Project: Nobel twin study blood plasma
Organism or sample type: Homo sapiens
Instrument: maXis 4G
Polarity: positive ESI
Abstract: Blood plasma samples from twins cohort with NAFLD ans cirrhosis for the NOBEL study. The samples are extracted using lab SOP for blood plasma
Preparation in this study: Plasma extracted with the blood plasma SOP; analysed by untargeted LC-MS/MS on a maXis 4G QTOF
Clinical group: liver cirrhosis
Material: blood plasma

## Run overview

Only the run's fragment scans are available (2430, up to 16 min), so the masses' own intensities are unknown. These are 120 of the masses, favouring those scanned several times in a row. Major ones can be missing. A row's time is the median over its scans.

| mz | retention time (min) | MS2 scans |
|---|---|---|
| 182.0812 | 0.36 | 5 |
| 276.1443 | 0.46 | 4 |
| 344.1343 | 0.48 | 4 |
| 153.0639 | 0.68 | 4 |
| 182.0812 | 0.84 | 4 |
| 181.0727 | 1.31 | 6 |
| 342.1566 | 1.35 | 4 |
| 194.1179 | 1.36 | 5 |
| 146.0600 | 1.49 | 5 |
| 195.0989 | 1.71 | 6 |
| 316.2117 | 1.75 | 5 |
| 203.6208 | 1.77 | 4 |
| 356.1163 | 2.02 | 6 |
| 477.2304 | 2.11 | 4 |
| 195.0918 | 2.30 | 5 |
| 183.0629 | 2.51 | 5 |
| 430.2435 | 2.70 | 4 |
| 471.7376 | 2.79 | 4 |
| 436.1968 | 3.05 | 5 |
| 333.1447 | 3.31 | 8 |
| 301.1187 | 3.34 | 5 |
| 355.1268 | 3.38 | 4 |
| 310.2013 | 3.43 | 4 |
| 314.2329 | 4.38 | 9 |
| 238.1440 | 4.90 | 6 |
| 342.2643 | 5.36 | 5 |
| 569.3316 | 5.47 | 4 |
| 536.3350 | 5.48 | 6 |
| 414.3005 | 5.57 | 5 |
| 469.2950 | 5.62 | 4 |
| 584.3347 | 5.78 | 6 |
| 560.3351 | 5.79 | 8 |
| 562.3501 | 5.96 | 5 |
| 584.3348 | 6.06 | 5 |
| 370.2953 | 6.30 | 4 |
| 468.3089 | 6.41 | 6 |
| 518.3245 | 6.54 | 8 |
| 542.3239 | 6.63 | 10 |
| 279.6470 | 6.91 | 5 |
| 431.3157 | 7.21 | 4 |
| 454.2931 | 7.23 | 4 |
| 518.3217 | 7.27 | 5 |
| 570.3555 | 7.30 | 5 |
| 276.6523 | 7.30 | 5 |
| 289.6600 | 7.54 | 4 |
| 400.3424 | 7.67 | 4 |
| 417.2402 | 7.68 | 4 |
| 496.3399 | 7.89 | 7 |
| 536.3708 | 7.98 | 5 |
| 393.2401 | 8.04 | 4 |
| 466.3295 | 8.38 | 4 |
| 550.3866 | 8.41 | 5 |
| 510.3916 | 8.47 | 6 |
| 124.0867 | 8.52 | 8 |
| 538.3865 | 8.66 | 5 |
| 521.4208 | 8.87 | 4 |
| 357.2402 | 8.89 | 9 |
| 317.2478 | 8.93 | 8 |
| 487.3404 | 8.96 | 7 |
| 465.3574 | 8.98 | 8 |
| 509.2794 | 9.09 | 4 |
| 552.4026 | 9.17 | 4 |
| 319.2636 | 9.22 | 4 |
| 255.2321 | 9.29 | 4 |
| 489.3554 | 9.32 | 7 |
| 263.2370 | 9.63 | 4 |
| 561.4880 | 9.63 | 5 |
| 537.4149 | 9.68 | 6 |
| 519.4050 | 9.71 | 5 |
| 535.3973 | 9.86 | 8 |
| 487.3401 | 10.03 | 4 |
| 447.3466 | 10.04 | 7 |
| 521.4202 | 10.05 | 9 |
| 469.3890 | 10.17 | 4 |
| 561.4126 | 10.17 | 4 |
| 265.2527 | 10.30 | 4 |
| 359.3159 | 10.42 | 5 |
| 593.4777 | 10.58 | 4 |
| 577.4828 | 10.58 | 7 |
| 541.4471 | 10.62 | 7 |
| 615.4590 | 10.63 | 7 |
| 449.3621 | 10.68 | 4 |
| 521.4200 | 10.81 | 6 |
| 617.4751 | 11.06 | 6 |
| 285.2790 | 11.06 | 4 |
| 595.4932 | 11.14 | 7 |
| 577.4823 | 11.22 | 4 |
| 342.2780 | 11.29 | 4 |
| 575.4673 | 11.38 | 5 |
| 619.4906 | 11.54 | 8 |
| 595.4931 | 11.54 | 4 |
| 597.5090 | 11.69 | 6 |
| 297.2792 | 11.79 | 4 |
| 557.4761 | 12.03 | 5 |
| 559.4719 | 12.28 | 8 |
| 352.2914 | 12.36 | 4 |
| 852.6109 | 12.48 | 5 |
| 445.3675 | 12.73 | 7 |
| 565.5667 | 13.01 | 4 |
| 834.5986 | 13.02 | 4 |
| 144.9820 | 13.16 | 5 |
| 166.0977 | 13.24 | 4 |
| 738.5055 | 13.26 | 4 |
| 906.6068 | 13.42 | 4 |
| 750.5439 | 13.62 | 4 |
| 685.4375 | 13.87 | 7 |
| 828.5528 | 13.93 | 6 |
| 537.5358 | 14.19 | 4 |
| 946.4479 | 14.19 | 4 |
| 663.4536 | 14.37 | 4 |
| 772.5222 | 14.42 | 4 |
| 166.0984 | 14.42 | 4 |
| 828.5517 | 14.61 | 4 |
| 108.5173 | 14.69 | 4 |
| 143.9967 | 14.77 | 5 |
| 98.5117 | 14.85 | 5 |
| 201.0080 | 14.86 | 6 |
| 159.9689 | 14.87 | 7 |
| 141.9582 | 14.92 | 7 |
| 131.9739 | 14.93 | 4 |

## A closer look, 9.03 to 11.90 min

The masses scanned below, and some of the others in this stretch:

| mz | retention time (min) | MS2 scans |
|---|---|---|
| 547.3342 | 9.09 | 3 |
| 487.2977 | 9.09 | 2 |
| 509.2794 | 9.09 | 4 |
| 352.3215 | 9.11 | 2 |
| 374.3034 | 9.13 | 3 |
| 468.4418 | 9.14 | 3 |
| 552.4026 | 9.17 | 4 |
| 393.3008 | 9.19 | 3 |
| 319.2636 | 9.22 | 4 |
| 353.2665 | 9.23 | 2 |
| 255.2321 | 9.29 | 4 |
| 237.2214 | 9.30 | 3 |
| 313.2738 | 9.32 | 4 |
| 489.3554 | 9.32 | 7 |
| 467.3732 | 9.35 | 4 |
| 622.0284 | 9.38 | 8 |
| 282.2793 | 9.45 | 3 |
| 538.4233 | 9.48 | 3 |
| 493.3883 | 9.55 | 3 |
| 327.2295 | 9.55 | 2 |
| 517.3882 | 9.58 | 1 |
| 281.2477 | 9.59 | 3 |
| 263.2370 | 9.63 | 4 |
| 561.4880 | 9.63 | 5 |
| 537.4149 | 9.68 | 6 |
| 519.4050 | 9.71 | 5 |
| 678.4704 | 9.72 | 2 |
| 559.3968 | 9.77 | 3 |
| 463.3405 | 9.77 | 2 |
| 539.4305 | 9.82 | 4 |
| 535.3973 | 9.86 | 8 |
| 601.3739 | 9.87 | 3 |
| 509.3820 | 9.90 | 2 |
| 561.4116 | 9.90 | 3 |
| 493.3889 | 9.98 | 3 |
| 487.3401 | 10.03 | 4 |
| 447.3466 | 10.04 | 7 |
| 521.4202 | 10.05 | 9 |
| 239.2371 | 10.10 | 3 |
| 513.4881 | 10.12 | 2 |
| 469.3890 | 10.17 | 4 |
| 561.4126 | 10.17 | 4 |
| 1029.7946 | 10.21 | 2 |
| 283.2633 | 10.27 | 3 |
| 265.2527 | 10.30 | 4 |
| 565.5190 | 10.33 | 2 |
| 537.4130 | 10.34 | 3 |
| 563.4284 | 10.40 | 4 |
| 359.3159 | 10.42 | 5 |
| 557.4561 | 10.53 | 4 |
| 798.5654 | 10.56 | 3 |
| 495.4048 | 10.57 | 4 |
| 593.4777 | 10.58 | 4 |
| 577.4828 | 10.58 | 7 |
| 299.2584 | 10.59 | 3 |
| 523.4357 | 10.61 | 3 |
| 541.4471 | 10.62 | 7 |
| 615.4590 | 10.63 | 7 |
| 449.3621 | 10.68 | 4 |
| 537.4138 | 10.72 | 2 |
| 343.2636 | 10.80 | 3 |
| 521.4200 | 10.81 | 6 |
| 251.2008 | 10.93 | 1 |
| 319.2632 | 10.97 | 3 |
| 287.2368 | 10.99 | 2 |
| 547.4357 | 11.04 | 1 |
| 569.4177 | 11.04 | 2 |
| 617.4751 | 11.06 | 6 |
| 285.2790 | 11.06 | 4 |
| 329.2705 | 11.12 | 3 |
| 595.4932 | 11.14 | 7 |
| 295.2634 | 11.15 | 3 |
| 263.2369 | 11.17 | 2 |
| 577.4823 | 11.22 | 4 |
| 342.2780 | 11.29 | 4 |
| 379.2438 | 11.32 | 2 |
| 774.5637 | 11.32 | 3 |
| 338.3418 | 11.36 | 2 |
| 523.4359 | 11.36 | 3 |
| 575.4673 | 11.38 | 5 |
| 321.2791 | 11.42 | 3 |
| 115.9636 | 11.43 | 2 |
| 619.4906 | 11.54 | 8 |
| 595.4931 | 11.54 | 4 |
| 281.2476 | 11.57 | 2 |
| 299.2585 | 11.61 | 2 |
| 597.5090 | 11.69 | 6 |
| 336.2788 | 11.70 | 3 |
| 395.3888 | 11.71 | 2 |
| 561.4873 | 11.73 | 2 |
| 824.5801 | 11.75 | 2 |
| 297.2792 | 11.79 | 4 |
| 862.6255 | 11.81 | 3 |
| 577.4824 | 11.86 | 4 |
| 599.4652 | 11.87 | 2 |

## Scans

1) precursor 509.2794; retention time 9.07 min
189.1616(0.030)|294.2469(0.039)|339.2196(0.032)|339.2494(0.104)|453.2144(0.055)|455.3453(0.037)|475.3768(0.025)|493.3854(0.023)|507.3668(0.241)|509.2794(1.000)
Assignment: Best ion formula, uncertain: C29H43NaO4P+. This ion alone may not settle the call.

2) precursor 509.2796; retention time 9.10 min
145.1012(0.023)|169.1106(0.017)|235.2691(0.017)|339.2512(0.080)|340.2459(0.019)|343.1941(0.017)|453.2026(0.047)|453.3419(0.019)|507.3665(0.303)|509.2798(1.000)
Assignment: Best ion formula, uncertain: C29H43NaO4P+. This ion alone may not settle the call.

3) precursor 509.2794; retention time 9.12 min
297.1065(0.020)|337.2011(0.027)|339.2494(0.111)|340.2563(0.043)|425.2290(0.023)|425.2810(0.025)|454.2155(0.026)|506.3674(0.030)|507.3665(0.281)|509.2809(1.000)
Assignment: No formula scored well. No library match.

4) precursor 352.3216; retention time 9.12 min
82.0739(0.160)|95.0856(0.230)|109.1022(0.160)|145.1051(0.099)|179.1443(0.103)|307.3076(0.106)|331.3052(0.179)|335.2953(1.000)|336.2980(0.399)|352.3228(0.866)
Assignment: Low-mass fragments fit 95.0856 C7H11+. No formula scored well. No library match.

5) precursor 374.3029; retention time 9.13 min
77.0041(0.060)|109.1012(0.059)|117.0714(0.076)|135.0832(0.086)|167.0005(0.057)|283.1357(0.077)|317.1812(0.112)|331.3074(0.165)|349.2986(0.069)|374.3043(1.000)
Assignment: Low-mass fragments fit 109.1012 C8H13+. No formula scored well. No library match.

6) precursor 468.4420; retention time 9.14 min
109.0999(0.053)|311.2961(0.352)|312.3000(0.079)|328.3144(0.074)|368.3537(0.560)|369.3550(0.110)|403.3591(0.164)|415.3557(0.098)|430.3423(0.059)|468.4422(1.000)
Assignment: The ion is C29H58NO3+. A better scan would help confirm this.

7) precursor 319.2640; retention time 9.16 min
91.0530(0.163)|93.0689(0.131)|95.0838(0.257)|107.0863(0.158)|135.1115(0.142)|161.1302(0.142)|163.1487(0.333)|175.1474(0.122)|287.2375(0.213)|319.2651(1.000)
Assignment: Neutral losses: CH4O to 287.2375. No formula scored well. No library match.

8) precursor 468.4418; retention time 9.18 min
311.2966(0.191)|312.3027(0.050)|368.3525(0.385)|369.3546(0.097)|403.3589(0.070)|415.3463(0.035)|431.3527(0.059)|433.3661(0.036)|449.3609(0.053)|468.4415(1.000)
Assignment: Best ion formula, uncertain: C29H58NO3+.

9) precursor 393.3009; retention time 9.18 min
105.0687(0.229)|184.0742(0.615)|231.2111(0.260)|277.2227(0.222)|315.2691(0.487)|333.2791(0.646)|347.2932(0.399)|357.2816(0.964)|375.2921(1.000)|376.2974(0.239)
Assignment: Neutral losses: C2H4O2 to 333.2791. No formula scored well. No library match.

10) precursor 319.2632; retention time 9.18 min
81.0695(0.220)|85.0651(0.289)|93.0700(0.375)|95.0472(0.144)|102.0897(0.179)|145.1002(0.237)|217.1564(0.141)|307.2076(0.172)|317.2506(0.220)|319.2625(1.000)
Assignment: The ion is C21H35O2+.

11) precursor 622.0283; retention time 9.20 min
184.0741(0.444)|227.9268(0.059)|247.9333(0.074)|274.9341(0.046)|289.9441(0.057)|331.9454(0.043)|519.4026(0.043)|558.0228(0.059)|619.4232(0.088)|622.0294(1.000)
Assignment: No formula scored well. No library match.

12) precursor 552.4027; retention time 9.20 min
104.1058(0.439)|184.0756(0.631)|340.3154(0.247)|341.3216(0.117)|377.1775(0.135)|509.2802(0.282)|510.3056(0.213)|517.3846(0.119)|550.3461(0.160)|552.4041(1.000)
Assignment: A weak lead: LPC 20:0, C28H58NO7P, [M+H]+.

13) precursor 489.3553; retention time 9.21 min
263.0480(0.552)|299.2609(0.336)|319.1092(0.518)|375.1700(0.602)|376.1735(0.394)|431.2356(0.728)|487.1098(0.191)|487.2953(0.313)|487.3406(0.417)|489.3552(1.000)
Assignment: Best ion formula, uncertain: C28H50NaO5+. A better scan would help confirm this. Much of the strong signal is not assigned to this ion.

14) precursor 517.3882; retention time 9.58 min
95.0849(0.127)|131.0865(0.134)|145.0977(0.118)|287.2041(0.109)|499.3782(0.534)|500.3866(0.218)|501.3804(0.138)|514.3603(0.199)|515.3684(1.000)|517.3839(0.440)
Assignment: Best ion formula, uncertain: C32H53O5+.

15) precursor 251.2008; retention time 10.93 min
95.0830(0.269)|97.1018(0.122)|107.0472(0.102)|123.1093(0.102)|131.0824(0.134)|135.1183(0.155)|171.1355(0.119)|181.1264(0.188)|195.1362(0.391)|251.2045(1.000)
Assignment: No formula scored well. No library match.

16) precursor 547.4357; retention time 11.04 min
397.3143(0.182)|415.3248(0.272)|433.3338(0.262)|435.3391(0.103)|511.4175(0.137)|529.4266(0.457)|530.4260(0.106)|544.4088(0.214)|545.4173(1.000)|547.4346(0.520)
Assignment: Best ion formula, uncertain: C34H59O5+.

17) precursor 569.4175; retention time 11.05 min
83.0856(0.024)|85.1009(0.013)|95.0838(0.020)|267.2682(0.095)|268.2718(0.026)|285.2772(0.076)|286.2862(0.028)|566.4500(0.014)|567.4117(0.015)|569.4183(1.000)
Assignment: Best ion formula, uncertain: C34H58NaO5+. This ion alone may not settle the call. Estimated probability 0.71.
Peaks: 569.4183: C34H58NaO5+ precursor | 285.2772: C18H37O2+ | 267.2682: C18H35O+ | 85.1009: C6H13+ | 83.0856: C6H11+

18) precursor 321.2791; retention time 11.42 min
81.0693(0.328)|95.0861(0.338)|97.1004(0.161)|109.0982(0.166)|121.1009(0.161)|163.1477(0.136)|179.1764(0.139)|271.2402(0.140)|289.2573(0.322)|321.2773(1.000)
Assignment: The ion is C21H37O2+. A better scan would help confirm this.

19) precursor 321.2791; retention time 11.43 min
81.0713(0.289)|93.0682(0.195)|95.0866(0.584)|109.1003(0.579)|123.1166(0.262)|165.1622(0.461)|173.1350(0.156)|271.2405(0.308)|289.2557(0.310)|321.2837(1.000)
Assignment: Low-mass fragments fit 123.1166 C9H15+. No formula scored well. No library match.

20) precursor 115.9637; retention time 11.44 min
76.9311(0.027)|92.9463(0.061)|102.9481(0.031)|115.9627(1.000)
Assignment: Likely inorganic or metal-containing ion. A better scan would help confirm this. Estimated probability 0.78.

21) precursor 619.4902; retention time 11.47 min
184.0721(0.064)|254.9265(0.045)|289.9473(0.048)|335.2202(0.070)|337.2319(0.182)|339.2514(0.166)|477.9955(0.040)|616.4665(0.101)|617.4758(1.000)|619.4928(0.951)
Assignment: Best ion formula, uncertain: C36H68NaO6+. A better scan would help confirm this.

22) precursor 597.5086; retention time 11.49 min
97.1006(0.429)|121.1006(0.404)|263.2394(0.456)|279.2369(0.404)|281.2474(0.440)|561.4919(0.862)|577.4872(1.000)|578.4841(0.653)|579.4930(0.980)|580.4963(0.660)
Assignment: Best ion formula, uncertain: C36H69O6+.

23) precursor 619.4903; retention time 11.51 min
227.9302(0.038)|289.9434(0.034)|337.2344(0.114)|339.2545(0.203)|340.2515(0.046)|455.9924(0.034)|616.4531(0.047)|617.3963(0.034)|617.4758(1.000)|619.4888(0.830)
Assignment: Best ion formula, uncertain: C36H68NaO6+. A better scan would help confirm this.

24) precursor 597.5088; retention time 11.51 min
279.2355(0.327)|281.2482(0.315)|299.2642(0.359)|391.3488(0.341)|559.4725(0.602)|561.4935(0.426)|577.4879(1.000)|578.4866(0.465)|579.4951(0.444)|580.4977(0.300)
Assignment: Best ion formula, uncertain: C36H69O6+.

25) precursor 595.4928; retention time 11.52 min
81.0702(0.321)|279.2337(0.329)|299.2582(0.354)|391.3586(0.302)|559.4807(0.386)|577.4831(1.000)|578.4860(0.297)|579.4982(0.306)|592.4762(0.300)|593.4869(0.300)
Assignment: Best ion formula, uncertain: C36H67O6+.

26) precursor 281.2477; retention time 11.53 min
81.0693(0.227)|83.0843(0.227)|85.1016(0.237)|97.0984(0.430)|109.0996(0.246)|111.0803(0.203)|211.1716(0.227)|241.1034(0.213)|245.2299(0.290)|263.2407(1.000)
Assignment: Best ion formula, uncertain: C18H33O2+. Much of the strong signal is not assigned to this ion.

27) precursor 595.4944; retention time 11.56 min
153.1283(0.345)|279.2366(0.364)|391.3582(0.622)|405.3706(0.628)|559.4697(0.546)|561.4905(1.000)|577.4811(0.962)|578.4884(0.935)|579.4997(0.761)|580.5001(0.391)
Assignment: Best ion formula, uncertain: C36H67O6+. A better scan would help confirm this.

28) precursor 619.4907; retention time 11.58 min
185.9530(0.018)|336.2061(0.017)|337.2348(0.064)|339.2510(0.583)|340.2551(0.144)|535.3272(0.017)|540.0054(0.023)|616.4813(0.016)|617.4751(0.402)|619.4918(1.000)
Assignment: Best ion formula, uncertain: C36H68NaO6+. A better scan would help confirm this. Estimated probability 0.74.
Peaks: 619.4918: C36H68NaO6+ precursor | 339.2510: C20H35O4+ | 337.2348: C18H34NaO4+

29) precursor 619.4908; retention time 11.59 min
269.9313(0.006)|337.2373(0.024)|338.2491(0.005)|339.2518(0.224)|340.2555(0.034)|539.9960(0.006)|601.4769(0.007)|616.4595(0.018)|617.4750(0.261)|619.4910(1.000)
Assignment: Best ion formula, uncertain: C36H68NaO6+. A better scan would help confirm this.

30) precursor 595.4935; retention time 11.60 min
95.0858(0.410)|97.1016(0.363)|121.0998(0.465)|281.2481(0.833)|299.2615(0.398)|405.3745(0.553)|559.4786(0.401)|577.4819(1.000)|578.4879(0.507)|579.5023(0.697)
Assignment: The ion is C36H67O6+.

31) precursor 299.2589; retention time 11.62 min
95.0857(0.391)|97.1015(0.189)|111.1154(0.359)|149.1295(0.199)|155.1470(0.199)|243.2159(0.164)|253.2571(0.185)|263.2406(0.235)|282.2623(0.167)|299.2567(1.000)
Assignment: Best ion formula, uncertain: C18H35O3+. A better scan would help confirm this. Much of the strong signal is not assigned to this ion.

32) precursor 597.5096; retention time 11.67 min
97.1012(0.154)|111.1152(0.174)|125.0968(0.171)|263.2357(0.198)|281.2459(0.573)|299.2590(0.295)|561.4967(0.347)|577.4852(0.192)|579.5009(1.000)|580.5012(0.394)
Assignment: The ion is C36H69O6+. A better scan would help confirm this.

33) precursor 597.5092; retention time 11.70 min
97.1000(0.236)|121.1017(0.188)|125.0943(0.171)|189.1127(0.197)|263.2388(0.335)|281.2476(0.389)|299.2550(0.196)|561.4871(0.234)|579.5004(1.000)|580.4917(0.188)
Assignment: Best ion formula, uncertain: C36H69O6+.

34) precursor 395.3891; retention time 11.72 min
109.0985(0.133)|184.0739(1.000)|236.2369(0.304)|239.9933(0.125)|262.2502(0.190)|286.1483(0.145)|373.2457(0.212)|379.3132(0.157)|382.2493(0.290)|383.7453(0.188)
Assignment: No formula scored well. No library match.

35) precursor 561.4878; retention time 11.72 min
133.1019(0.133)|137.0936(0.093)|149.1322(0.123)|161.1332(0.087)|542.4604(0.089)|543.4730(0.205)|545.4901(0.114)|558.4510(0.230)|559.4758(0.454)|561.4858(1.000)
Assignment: Best ion formula, uncertain: C36H65O4+.

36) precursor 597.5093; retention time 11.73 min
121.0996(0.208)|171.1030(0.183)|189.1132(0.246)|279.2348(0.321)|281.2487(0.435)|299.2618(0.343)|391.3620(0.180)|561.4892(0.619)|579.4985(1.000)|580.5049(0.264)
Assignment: Neutral losses: H2O to 579.4985. No formula scored well. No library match.

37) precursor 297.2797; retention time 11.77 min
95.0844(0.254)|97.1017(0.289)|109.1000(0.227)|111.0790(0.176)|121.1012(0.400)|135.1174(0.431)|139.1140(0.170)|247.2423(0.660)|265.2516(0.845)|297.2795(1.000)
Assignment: The ion is C19H37O2+. A better scan would help confirm this. Estimated probability 0.94.
Peaks: 297.2795: C19H37O2+ precursor | 265.2516: C18H33O+ (CH4O lost) | 247.2423: C18H31+ | 135.1174: C10H15+ | 121.1012: C9H13+ | 109.1000: C8H13+ | 97.1017: C7H13+ | 95.0844: C7H11+

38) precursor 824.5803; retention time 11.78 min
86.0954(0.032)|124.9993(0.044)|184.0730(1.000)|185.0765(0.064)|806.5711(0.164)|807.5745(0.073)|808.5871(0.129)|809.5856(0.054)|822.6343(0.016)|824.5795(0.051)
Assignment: Likely the lipid PC 38:5;O (C46H82NO9P, [M+H]+). Estimated probability 0.89.
Peaks: 824.5795: C46H83NO9P+ precursor | 184.0730: C5H15NO4P+ | 124.9993: C2H6O4P+

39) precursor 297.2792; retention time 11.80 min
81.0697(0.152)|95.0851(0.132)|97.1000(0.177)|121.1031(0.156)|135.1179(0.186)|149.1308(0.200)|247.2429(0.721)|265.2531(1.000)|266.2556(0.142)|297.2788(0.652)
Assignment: The ion is C19H37O2+. A better scan would help confirm this.

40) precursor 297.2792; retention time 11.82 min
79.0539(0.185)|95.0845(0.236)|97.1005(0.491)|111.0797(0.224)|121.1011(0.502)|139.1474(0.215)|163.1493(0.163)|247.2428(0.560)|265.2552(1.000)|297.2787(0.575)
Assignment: The ion is C19H37O2+. Estimated probability 0.91. Class: Fatty Acyls.
Peaks: 297.2787: C19H37O2+ precursor | 139.1474: C10H19+ | 121.1011: C9H13+ | 111.0797: C7H11O+ | 97.1005: C7H13+ | 95.0845: C7H11+ | 79.0539: C6H7+

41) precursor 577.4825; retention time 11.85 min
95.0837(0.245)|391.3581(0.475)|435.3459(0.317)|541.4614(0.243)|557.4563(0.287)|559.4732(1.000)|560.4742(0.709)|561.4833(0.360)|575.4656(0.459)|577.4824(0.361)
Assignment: The ion is C36H65O5+. A better scan would help confirm this.

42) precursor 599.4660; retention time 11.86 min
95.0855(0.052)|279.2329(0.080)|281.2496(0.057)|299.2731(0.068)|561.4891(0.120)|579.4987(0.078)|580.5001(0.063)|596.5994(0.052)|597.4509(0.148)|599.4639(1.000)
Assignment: Best ion formula, uncertain: C36H64NaO5+. This ion alone may not settle the call.

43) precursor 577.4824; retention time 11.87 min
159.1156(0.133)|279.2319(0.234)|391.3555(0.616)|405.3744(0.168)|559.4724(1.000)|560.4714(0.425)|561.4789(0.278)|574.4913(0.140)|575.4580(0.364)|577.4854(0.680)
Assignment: No formula scored well. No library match.

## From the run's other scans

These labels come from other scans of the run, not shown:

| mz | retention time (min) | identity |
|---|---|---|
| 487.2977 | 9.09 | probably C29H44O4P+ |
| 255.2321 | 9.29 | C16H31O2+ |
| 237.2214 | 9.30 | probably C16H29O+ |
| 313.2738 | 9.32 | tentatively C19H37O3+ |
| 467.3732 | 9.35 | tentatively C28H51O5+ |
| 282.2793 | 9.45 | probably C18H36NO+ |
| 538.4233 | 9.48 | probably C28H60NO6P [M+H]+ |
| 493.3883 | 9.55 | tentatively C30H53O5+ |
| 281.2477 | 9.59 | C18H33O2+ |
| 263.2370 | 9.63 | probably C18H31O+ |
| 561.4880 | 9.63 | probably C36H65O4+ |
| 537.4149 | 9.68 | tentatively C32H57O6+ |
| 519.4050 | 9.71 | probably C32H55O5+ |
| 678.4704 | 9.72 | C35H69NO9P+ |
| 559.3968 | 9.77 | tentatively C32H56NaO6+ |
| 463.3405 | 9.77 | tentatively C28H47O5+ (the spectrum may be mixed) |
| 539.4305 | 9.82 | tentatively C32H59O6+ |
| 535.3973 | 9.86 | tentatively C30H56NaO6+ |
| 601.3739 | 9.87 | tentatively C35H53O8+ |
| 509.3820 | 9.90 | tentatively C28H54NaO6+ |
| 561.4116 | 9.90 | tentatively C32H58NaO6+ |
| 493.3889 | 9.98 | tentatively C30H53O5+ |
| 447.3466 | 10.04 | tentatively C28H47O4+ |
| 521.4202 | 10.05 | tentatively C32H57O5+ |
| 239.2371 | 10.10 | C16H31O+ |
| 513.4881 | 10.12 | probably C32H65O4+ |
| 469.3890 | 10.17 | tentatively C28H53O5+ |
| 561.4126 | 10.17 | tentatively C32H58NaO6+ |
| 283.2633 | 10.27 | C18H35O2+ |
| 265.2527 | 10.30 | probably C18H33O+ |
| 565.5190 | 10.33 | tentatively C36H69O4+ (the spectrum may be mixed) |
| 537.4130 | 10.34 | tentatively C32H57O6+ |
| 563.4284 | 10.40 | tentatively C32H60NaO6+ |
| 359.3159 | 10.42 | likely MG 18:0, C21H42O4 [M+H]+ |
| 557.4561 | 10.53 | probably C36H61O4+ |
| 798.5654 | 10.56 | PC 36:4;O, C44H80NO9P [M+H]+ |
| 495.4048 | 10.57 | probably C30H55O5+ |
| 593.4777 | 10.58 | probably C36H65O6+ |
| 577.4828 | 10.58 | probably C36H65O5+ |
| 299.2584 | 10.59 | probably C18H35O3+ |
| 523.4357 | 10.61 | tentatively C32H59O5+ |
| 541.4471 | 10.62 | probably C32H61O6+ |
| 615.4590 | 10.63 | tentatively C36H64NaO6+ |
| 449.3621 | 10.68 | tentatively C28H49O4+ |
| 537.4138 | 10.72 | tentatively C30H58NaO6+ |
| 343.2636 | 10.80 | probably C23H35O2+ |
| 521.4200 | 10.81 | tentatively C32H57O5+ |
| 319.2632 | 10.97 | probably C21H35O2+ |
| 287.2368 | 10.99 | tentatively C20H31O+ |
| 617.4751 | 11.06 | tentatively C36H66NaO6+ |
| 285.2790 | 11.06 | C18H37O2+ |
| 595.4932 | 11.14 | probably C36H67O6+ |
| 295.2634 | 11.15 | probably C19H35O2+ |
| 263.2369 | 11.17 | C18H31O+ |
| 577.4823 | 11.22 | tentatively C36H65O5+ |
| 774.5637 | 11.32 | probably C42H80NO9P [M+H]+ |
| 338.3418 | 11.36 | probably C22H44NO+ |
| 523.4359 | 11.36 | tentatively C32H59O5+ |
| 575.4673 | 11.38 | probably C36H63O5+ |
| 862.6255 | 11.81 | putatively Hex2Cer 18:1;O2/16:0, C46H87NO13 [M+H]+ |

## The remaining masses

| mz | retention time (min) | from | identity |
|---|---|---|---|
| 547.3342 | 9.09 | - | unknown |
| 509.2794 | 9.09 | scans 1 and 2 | tentatively C29H43NaO4P+ |
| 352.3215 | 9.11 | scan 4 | unknown |
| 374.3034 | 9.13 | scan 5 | unknown |
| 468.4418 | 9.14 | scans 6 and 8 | probably C29H58NO3+ |
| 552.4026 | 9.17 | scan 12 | tentatively LPC 20:0, C28H58NO7P [M+H]+ |
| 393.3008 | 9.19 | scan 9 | unknown |
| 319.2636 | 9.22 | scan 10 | probably C21H35O2+ |
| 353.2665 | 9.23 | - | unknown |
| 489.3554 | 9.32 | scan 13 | tentatively C28H50NaO5+ (the spectrum may be mixed) |
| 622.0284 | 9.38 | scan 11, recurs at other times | unknown (perhaps background, or a peak's tail) |
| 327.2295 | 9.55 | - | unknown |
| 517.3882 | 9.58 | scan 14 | tentatively C32H53O5+ |
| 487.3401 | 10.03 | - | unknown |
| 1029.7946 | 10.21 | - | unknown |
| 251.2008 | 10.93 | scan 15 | unknown |
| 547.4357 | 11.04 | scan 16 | tentatively C34H59O5+ |
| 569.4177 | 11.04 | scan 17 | tentatively C34H58NaO5+ |
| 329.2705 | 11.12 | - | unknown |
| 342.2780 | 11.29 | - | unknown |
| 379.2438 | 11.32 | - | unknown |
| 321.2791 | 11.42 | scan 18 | probably C21H37O2+ |
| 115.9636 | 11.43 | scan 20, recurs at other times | probably an inorganic or metal-containing ion (perhaps background, or a peak's tail) |
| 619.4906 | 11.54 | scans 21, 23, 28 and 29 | tentatively C36H68NaO6+ |
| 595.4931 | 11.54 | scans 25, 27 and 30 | tentatively C36H67O6+ |
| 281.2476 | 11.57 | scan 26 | tentatively C18H33O2+ (the spectrum may be mixed) |
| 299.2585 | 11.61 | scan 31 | tentatively C18H35O3+ (the spectrum may be mixed) |
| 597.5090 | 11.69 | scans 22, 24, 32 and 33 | tentatively C36H69O6+ |
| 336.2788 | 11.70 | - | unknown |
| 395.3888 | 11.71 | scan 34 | unknown |
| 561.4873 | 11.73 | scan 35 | tentatively C36H65O4+ |
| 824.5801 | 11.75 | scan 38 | likely PC 38:5;O, C46H82NO9P [M+H]+ |
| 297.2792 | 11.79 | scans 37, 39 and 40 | probably C19H37O2+ |
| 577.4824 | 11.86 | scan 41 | probably C36H65O5+ |
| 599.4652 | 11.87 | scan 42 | tentatively C36H64NaO5+ |